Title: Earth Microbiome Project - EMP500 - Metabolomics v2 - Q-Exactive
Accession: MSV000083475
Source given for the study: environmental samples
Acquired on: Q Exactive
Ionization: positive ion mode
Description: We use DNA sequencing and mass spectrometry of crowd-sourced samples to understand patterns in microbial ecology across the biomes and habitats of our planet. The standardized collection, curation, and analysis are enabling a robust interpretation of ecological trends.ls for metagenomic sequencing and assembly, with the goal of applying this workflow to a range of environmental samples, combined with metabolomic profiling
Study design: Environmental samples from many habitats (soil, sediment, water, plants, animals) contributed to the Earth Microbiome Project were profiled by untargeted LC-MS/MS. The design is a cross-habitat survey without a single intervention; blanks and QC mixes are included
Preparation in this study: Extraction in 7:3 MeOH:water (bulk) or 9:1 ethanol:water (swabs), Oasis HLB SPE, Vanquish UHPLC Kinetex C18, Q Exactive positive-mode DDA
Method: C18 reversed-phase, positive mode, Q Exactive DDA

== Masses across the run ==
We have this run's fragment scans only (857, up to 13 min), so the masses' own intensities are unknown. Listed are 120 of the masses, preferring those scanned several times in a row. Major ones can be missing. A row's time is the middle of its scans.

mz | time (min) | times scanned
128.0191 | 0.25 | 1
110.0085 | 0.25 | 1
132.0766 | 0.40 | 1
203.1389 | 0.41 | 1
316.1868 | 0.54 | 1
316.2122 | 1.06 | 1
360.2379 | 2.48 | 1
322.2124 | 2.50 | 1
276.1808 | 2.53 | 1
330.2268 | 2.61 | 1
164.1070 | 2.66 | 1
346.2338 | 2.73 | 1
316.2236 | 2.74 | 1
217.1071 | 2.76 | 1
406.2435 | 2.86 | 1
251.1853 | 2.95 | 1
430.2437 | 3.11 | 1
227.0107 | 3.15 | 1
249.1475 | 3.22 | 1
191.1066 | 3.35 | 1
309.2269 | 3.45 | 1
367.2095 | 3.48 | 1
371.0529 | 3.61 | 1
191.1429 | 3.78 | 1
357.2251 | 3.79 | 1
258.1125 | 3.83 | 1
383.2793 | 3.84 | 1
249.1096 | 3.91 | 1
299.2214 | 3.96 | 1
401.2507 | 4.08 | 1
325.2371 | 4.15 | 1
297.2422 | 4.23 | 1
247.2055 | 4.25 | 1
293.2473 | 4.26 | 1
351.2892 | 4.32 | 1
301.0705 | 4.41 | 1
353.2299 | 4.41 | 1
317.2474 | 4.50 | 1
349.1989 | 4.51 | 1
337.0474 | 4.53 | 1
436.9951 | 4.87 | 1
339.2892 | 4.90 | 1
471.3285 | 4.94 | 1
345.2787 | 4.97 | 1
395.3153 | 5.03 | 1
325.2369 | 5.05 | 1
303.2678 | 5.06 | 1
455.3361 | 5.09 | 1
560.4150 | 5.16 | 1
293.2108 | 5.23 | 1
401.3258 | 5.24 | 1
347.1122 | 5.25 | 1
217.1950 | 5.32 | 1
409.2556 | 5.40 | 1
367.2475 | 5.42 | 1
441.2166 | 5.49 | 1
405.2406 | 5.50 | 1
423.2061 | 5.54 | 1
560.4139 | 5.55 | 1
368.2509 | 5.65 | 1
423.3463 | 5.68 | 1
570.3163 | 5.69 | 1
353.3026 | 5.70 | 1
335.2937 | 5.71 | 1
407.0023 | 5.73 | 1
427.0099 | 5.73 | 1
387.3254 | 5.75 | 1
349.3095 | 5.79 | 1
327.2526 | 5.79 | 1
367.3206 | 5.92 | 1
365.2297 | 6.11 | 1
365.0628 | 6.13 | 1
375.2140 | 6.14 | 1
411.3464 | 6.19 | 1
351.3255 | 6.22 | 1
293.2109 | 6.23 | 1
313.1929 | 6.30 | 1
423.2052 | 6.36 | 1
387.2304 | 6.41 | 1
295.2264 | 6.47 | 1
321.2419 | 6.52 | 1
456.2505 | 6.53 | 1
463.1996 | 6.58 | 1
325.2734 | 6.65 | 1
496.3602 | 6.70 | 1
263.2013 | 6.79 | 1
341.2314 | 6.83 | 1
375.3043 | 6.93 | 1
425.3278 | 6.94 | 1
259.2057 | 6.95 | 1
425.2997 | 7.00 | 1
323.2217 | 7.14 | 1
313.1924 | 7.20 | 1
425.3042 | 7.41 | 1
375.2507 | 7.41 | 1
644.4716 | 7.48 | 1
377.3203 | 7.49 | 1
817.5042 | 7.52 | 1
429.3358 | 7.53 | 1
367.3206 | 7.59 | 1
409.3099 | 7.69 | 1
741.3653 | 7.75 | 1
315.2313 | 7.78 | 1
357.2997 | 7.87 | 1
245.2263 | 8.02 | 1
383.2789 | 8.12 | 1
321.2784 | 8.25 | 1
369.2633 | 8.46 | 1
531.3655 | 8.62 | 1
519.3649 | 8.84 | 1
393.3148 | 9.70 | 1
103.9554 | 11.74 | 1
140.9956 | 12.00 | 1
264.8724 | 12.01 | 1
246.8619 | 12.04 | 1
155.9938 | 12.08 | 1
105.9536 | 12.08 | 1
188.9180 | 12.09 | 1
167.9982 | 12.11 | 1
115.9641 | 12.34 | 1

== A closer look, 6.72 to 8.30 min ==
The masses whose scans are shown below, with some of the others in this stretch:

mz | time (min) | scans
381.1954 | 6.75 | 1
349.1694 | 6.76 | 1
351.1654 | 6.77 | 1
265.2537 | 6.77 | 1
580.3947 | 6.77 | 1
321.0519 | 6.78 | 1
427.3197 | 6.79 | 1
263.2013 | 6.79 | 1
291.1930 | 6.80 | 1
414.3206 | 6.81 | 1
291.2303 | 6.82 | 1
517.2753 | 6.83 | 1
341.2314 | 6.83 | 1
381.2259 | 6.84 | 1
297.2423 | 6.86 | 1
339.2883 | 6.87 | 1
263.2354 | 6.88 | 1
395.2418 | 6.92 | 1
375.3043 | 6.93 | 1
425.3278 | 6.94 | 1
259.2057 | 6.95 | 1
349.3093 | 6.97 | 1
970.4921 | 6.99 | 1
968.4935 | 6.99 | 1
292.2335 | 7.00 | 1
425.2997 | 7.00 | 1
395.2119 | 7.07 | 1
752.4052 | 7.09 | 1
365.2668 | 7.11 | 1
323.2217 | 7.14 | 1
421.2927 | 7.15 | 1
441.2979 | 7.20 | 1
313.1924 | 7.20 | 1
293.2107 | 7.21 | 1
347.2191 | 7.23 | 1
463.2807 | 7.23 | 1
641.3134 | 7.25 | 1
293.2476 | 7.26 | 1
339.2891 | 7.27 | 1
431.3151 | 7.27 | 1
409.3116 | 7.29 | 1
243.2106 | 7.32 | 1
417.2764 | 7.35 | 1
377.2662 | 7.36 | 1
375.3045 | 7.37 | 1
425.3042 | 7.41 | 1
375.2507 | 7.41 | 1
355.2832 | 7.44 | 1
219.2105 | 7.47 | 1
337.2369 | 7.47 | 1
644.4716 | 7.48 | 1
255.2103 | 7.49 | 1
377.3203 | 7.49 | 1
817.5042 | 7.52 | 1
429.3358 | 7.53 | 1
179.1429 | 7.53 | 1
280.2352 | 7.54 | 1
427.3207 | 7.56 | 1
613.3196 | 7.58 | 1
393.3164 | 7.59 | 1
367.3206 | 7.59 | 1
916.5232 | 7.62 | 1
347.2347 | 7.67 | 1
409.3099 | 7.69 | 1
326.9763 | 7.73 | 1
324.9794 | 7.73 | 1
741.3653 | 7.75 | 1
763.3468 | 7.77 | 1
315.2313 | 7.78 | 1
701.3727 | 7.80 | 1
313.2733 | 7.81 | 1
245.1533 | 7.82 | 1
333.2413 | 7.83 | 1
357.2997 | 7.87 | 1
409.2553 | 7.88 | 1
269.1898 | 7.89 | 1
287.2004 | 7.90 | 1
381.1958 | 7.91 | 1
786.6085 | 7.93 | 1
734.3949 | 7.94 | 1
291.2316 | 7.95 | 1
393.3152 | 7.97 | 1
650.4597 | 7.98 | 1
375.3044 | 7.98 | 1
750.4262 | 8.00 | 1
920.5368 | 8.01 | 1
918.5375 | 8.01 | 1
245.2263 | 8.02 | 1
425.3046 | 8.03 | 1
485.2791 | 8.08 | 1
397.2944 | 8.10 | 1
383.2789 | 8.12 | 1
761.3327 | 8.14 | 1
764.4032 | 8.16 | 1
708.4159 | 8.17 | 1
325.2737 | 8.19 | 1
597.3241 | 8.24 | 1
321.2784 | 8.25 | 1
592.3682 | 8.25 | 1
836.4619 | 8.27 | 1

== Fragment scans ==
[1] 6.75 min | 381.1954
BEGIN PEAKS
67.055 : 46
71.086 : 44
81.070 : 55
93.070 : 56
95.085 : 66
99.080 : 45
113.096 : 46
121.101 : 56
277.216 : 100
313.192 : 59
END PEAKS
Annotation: Low-mass fragments fit 113.096 C7H13O+, 99.080 C6H11O+, 95.085 C7H11+, 93.070 C7H9+, 81.070 C6H9+, 71.086 C5H11+, 67.055 C5H7+.

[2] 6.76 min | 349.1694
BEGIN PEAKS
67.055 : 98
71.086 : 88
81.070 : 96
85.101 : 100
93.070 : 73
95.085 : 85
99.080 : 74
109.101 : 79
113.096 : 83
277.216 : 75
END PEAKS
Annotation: Low-mass fragments fit 113.096 C7H13O+, 109.101 C8H13+, 99.080 C6H11O+, 95.085 C7H11+, 93.070 C7H9+, 85.101 C6H13+, 81.070 C6H9+, 71.086 C5H11+, 67.055 C5H7+. Formula candidates: C17H25N4O2S+ 0.11.

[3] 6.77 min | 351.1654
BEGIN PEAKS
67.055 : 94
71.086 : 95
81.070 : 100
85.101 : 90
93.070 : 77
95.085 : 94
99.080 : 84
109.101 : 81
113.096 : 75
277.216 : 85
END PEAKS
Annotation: Formula candidates: C15H27O9+ 0.62. The first would be C15H26O9 as [M+H]+. If C15H27O9+: fragment formulas: 113.096 C7H13O+, 109.101 C8H13+, 99.080 C6H11O+, 95.085 C7H11+, 93.070 C7H9+, 85.101 C6H13+, 81.070 C6H9+, 71.086 C5H11+, 67.055 C5H7+.

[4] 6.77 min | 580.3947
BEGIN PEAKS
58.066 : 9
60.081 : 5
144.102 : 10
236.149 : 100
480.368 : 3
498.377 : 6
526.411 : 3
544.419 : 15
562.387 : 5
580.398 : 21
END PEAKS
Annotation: Tentative composition C27H60NNaO8P+. This ion alone may not settle the call.
Annotated peaks:
  580.398 C27H60NNaO8P+ (precursor)
  236.149 C10H22NO5+
  144.102 C7H14NO2+
  60.081 C3H10N+
  58.066 C3H8N+

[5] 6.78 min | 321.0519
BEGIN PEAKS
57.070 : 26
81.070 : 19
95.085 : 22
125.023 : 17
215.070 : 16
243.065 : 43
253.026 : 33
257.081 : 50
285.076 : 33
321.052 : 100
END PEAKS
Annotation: Likely formula C16H13ClO5 ([M+H]+, ion C16H14ClO5+).
Annotated peaks:
  321.052 C16H14ClO5+ (precursor)
  285.076 C16H13O5+ loss of HCl
  257.081 C15H13O4+ loss of CHClO
  253.026 C12H10ClO4+ loss of C4H4O
  243.065 C14H11O4+ loss of C2H3ClO
  215.070 C13H11O3+
  125.023 C6H5O3+
  81.070 C6H9+
  57.070 C4H9+

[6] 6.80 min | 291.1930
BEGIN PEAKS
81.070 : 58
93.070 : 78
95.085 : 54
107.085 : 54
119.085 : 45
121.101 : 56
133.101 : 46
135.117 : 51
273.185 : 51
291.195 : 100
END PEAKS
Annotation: Low-mass fragments fit 107.085 C8H11+, 95.085 C7H11+, 93.070 C7H9+, 81.070 C6H9+. Formula candidates: C16H28NaO3+ 0.23.

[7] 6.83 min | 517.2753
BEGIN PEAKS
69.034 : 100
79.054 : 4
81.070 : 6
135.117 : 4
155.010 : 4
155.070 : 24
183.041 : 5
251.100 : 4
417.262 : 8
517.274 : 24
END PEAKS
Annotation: Low-mass fragments fit 155.070 C8H11O3+, 81.070 C6H9+, 69.034 C4H5O+.

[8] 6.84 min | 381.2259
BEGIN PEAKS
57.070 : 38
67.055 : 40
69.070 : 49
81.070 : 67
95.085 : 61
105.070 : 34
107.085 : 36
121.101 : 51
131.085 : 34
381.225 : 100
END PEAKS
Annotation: Tentative composition C19H34NaO6+. This ion alone may not settle the call.
Annotated peaks:
  381.225 C19H34NaO6+ (precursor)
  107.085 C8H11+
  105.070 C8H9+
  95.085 C7H11+
  81.070 C6H9+
  69.070 C5H9+
  67.055 C5H7+
  57.070 C4H9+

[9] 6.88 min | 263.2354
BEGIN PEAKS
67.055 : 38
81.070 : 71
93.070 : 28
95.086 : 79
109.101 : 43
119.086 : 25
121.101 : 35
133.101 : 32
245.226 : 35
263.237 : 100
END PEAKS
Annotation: Precursor loses H2O to 245.226. Low-mass fragments fit 119.086 C9H11+, 109.101 C8H13+, 95.086 C7H11+, 93.070 C7H9+, 81.070 C6H9+, 67.055 C5H7+.

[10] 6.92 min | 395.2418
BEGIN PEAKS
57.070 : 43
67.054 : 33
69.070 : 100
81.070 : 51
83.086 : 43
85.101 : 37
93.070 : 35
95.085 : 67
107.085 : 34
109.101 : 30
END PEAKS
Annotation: Formula candidates: C22H35O6+ 0.53. If C22H35O6+: fragments: 109.101 C8H13+, 107.085 C8H11+, 95.085 C7H11+, 93.070 C7H9+, 85.101 C6H13+, 83.086 C6H11+, 81.070 C6H9+, 69.070 C5H9+, 67.054 C5H7+, 57.070 C4H9+.

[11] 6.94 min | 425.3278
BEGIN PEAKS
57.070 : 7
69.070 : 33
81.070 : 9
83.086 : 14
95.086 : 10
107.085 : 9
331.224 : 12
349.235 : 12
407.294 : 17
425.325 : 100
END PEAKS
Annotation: Low-mass fragments fit 107.085 C8H11+, 95.086 C7H11+, 83.086 C6H11+, 81.070 C6H9+, 69.070 C5H9+.

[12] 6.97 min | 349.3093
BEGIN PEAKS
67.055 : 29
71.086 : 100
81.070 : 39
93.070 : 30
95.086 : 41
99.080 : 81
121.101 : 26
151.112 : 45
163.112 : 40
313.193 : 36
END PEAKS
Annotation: Tentative composition C23H41O2+. This scan alone may not settle the call.
Annotated peaks:
  163.112 C11H15O+
  151.112 C10H15O+
  99.080 C6H11O+
  95.086 C7H11+
  93.070 C7H9+
  81.070 C6H9+
  71.086 C5H11+
  67.055 C5H7+

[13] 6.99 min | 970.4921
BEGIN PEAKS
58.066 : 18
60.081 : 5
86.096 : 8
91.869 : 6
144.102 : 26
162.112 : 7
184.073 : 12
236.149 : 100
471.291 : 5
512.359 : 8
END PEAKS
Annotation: Low-mass fragments fit 162.112 C7H16NO3+, 144.102 C7H14NO2+, 86.096 C5H12N+, 60.081 C3H10N+, 58.066 C3H8N+.

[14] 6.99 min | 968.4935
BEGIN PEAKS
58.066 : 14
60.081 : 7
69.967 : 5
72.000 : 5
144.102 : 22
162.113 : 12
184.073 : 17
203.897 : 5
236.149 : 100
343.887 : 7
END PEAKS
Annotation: Low-mass fragments fit 162.113 C7H16NO3+, 144.102 C7H14NO2+, 60.081 C3H10N+, 58.066 C3H8N+.

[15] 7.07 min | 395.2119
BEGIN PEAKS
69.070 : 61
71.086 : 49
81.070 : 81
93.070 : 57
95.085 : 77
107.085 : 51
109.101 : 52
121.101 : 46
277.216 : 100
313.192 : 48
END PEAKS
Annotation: Low-mass fragments fit 109.101 C8H13+, 107.085 C8H11+, 95.085 C7H11+, 93.070 C7H9+, 81.070 C6H9+, 71.086 C5H11+, 69.070 C5H9+.

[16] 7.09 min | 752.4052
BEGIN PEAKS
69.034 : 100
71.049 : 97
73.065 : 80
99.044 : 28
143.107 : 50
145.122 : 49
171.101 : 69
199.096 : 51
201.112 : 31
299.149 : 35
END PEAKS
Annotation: Formula candidates: C35H62NO16+ 0.65. The first would be C35H58O16 as [M+NH4]+. If C35H62NO16+: fragments: 299.149 C15H23O6+, 201.112 C10H17O4+, 199.096 C10H15O4+, 171.101 C9H15O3+, 145.122 C8H17O2+, 143.107 C8H15O2+, 99.044 C5H7O2+, 73.065 C4H9O+, 71.049 C4H7O+, 69.034 C4H5O+.

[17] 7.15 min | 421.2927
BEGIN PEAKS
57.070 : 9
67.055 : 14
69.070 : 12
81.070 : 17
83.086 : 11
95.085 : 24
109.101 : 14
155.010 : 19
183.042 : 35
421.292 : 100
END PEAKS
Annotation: Tentative composition C23H42NaO5+. This ion alone may not settle the call.
Annotated peaks:
  421.292 C23H42NaO5+ (precursor)
  109.101 C8H13+
  95.085 C7H11+
  83.086 C6H11+
  81.070 C6H9+
  69.070 C5H9+
  67.055 C5H7+
  57.070 C4H9+

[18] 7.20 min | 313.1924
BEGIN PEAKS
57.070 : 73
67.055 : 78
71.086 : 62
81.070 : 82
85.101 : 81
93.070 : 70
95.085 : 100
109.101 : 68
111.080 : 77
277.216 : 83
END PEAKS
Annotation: Precursor loses HCl to 277.216. Low-mass fragments fit 111.080 C7H11O+, 109.101 C8H13+, 95.085 C7H11+, 93.070 C7H9+, 85.101 C6H13+, 81.070 C6H9+, 71.086 C5H11+, 67.055 C5H7+, 57.070 C4H9+.

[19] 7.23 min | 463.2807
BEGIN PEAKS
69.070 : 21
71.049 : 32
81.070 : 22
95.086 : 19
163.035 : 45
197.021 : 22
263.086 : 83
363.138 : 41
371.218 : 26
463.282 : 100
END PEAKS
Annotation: Tentative composition C28H40NaO4+. This ion alone may not settle the call.
Annotated peaks:
  463.282 C28H40NaO4+ (precursor)
  371.218 C21H32NaO4+ loss of C7H8
  197.021 C10H6NaO3+
  95.086 C7H11+
  81.070 C6H9+
  71.049 C4H7O+
  69.070 C5H9+

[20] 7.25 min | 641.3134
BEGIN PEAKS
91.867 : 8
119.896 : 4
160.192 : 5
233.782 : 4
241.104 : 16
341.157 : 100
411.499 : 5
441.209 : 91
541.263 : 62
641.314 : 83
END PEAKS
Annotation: Likely formula C30H50O13 ([M+Na]+, ion C30H50NaO13+). This ion alone may not settle the call.
Annotated peaks:
  641.314 C30H50NaO13+ (precursor)
  441.209 C20H34NaO9+
  341.157 C15H26NaO7+
  241.104 C10H18NaO5+

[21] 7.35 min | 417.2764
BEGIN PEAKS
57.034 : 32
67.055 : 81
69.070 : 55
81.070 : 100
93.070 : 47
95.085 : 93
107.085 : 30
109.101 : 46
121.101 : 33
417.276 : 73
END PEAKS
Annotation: Tentative composition C27H38NaO2+. This ion alone may not settle the call.
Annotated peaks:
  417.276 C27H38NaO2+ (precursor)
  109.101 C8H13+
  107.085 C8H11+
  95.085 C7H11+
  93.070 C7H9+
  81.070 C6H9+
  69.070 C5H9+
  67.055 C5H7+
  57.034 C3H5O+

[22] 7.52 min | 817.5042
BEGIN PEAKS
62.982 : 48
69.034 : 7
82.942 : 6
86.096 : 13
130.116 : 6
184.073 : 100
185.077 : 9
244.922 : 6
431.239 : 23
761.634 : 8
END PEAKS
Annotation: Low-mass fragments fit 86.096 C5H12N+, 69.034 C4H5O+.

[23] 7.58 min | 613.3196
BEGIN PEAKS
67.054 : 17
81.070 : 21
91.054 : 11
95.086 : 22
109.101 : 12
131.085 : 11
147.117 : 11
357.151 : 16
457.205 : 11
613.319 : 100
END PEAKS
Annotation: Low-mass fragments fit 109.101 C8H13+, 95.086 C7H11+, 91.054 C7H7+, 81.070 C6H9+, 67.054 C5H7+.

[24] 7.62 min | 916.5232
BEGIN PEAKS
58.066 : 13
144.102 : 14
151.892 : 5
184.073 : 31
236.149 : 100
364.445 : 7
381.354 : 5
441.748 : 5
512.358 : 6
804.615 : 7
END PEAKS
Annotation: Low-mass fragments fit 144.102 C7H14NO2+, 58.066 C3H8N+.

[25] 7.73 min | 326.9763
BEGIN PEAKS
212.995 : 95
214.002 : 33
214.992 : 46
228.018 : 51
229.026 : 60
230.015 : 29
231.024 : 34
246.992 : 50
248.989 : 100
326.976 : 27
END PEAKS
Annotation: No annotation.

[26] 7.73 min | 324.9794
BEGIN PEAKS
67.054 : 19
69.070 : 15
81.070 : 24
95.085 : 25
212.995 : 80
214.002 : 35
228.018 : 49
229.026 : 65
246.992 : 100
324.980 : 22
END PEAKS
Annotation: Low-mass fragments fit 95.085 C7H11+, 81.070 C6H9+, 69.070 C5H9+, 67.054 C5H7+.

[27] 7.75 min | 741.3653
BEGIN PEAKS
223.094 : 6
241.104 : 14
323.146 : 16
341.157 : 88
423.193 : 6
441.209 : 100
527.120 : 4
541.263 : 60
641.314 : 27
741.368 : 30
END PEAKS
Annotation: Likely formula C35H58O15 ([M+Na]+, ion C35H58NaO15+). This ion alone may not settle the call.
Annotated peaks:
  741.368 C35H58NaO15+ (precursor)
  641.314 C30H50NaO13+
  441.209 C20H34NaO9+
  341.157 C15H26NaO7+
  323.146 C15H24NaO6+
  241.104 C10H18NaO5+
  223.094 C10H16NaO4+

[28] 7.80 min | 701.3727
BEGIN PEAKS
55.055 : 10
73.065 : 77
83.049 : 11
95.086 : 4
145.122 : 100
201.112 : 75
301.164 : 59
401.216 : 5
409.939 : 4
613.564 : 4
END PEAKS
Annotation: Low-mass fragments fit 145.122 C8H17O2+, 83.049 C5H7O+, 73.065 C4H9O+, 55.055 C4H7+. Formula candidates: C35H57O14+ 0.37.

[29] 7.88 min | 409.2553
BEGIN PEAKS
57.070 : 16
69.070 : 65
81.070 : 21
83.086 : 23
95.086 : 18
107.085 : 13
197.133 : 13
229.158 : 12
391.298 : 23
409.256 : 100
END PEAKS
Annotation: Low-mass fragments fit 107.085 C8H11+, 95.086 C7H11+, 83.086 C6H11+, 81.070 C6H9+, 69.070 C5H9+, 57.070 C4H9+.

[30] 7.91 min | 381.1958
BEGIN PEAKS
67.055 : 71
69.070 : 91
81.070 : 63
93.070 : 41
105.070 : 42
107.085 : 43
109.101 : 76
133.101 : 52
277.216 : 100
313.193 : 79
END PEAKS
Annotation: Low-mass fragments fit 109.101 C8H13+, 107.085 C8H11+, 105.070 C8H9+, 93.070 C7H9+, 81.070 C6H9+, 69.070 C5H9+, 67.055 C5H7+.

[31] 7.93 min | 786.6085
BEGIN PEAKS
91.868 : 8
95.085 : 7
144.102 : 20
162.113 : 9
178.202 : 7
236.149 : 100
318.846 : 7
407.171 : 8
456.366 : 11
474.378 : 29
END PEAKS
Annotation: Low-mass fragments fit 144.102 C7H14NO2+, 95.085 C7H11+.

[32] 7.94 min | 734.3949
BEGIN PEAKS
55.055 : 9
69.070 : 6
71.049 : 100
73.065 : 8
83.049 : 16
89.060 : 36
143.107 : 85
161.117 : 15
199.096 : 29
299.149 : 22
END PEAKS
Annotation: Formula candidates: C35H60NO15+ 0.76. The first would be C35H56O15 as [M+NH4]+. If C35H60NO15+: assigned ions: 299.149 C15H23O6+, 199.096 C10H15O4+, 143.107 C8H15O2+, 89.060 C4H9O2+, 83.049 C5H7O+, 73.065 C4H9O+, 71.049 C4H7O+, 69.070 C5H9+, 55.055 C4H7+.

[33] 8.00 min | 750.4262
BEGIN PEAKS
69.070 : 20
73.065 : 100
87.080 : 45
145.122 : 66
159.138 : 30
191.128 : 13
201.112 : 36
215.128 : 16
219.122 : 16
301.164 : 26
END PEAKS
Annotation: Formula candidates: C36H64NO15+ 0.69. The first would be C36H60O15 as [M+NH4]+. If C36H64NO15+: peaks explained: 301.164 C15H25O6+, 219.122 C10H19O5+, 215.128 C11H19O4+, 201.112 C10H17O4+, 191.128 C9H19O4+, 159.138 C9H19O2+, 145.122 C8H17O2+, 87.080 C5H11O+, 73.065 C4H9O+, 69.070 C5H9+.

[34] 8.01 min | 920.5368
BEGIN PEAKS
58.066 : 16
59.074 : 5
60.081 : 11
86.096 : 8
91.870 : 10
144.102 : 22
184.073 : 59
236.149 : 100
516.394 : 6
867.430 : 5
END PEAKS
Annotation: Low-mass fragments fit 144.102 C7H14NO2+, 86.096 C5H12N+, 60.081 C3H10N+, 58.066 C3H8N+.

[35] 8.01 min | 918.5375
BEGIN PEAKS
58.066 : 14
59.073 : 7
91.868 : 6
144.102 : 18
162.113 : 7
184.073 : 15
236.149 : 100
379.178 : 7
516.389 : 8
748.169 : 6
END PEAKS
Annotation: Low-mass fragments fit 162.113 C7H16NO3+, 144.102 C7H14NO2+, 58.066 C3H8N+.

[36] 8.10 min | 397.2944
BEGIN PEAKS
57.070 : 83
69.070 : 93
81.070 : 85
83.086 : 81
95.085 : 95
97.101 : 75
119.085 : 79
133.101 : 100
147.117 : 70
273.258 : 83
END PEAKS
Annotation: Tentative composition C23H41O5+.
Annotated peaks:
  273.258 C20H33+
  119.085 C9H11+
  97.101 C7H13+
  95.085 C7H11+
  83.086 C6H11+
  81.070 C6H9+
  69.070 C5H9+
  57.070 C4H9+

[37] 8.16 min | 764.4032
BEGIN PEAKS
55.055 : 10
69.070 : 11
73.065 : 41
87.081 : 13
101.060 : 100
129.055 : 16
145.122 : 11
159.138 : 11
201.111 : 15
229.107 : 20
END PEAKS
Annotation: Low-mass fragments fit 159.138 C9H19O2+, 145.122 C8H17O2+, 129.055 C6H9O3+, 101.060 C5H9O2+, 87.081 C5H11O+, 73.065 C4H9O+, 69.070 C5H9+.

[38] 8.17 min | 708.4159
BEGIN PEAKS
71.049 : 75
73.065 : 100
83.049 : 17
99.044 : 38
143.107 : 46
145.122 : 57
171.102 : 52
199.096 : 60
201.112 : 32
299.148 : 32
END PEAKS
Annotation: Formula candidates: C34H62NO14+ 0.69. The first would be C34H58O14 as [M+NH4]+. If C34H62NO14+: peaks explained: 299.148 C15H23O6+, 201.112 C10H17O4+, 199.096 C10H15O4+, 171.102 C9H15O3+, 145.122 C8H17O2+, 143.107 C8H15O2+, 99.044 C5H7O2+, 83.049 C5H7O+, 73.065 C4H9O+, 71.049 C4H7O+.

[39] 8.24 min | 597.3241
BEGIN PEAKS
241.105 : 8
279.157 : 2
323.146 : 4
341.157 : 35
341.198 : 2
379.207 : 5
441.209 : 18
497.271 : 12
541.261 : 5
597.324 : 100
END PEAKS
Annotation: Tentative composition C29H50NaO11+.
Annotated peaks:
  597.324 C29H50NaO11+ (precursor)
  541.261 C25H42NaO11+ loss of C4H8
  497.271 C24H42NaO9+
  441.209 C20H34NaO9+
  341.157 C15H26NaO7+
  323.146 C15H24NaO6+
  279.157 C14H24NaO4+
  241.105 C10H18NaO5+

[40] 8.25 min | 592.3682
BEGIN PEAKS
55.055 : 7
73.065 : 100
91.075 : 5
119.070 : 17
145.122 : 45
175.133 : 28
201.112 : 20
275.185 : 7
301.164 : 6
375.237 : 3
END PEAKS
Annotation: Tentative composition C29H54NO11+.
Annotated peaks:
  301.164 C15H25O6+
  275.185 C14H27O5+
  201.112 C10H17O4+
  175.133 C9H19O3+
  145.122 C8H17O2+
  119.070 C5H11O3+
  91.075 C4H11O2+
  73.065 C4H9O+
  55.055 C4H7+

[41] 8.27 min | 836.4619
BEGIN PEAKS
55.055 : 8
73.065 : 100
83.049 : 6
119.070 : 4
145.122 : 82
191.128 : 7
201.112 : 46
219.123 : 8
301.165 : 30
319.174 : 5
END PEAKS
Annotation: Low-mass fragments fit 145.122 C8H17O2+, 83.049 C5H7O+, 73.065 C4H9O+, 55.055 C4H7+.

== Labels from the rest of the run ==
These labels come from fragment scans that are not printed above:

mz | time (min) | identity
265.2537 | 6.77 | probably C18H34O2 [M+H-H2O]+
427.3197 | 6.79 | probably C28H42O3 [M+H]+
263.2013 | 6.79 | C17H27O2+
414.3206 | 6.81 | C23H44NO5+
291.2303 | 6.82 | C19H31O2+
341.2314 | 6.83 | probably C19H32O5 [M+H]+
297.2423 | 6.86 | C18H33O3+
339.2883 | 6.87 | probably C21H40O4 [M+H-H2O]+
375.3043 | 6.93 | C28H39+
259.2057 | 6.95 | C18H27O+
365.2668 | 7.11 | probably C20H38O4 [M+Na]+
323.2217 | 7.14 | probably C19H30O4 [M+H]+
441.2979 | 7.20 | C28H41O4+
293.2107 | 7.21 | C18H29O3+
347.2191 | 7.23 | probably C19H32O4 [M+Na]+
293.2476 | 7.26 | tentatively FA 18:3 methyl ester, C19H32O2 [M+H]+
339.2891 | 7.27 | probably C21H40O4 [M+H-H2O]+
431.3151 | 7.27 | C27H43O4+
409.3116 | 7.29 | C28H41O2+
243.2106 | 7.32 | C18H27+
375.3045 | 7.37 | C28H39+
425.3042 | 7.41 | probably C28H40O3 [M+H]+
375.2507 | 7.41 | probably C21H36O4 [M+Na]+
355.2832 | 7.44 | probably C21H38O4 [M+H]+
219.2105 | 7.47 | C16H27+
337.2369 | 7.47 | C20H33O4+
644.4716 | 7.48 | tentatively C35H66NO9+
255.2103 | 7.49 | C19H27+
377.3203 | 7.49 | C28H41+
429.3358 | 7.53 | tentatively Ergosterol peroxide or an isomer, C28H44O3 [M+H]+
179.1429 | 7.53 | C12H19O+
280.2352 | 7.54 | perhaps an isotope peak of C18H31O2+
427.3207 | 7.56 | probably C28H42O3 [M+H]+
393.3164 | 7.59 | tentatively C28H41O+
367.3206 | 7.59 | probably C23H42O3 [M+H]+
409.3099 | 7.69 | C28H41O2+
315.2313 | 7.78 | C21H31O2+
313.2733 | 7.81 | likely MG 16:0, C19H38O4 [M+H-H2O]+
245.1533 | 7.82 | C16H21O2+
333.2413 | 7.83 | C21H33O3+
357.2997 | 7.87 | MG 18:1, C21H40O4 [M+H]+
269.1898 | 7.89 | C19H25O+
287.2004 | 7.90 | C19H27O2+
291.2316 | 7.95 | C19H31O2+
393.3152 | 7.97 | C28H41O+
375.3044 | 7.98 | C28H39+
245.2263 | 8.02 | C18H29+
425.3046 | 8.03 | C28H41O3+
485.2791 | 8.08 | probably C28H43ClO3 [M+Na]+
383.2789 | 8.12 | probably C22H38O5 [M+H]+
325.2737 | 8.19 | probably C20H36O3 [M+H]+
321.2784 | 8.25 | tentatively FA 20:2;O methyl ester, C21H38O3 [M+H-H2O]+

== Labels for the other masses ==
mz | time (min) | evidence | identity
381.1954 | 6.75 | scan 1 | not assigned
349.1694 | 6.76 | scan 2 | not assigned
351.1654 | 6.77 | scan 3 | not assigned
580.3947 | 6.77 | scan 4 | tentatively C27H60NNaO8P+
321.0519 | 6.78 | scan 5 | probably C16H13ClO5 [M+H]+
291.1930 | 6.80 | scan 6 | not assigned
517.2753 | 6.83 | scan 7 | not assigned
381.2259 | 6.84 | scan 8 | tentatively C19H34NaO6+
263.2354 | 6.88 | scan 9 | not assigned
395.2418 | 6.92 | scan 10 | not assigned
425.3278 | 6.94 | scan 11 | not assigned
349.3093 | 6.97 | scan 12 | tentatively C23H41O2+
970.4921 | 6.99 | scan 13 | not assigned
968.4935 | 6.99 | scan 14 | not assigned
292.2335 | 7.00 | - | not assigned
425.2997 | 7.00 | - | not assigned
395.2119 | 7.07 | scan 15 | not assigned
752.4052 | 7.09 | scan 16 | not assigned
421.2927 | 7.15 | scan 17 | tentatively C23H42NaO5+
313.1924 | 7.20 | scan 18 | not assigned
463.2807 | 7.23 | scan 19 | tentatively C28H40NaO4+
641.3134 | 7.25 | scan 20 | probably C30H50O13 [M+Na]+
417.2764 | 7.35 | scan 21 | tentatively C27H38NaO2+
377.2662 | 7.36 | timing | probably [M+Na]+ of the molecule that gives 355.2832 (C21H38O4)
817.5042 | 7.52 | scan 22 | not assigned
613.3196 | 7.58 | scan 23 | not assigned
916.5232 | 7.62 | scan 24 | not assigned
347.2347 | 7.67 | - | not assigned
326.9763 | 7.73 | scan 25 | not assigned
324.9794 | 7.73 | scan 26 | not assigned
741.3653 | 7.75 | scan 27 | probably C35H58O15 [M+Na]+
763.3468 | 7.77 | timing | probably [M+2Na-H]+ of the molecule that gives 741.3653 (C35H58O15)
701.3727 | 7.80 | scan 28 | not assigned
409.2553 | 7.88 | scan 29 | not assigned
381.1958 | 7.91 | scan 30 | not assigned
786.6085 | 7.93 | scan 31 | not assigned
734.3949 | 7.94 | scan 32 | not assigned
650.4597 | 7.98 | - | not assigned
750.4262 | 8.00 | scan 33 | not assigned
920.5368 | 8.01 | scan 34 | not assigned
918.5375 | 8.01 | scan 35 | not assigned
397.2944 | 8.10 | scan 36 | tentatively C23H41O5+
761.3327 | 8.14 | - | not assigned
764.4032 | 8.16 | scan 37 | not assigned
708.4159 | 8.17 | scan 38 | not assigned
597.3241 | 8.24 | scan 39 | tentatively C29H50NaO11+
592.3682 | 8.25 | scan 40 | tentatively C29H54NO11+
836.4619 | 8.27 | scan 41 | not assigned

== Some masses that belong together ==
- At 7.44 min, 2 masses probably come from one molecule, C21H38O4: 355.2832 [M+H]+ and 377.2662 [M+Na]+.
- At 7.75 min, 2 masses probably come from one molecule, C35H58O15: 741.3653 [M+Na]+ and 763.3468 [M+2Na-H]+.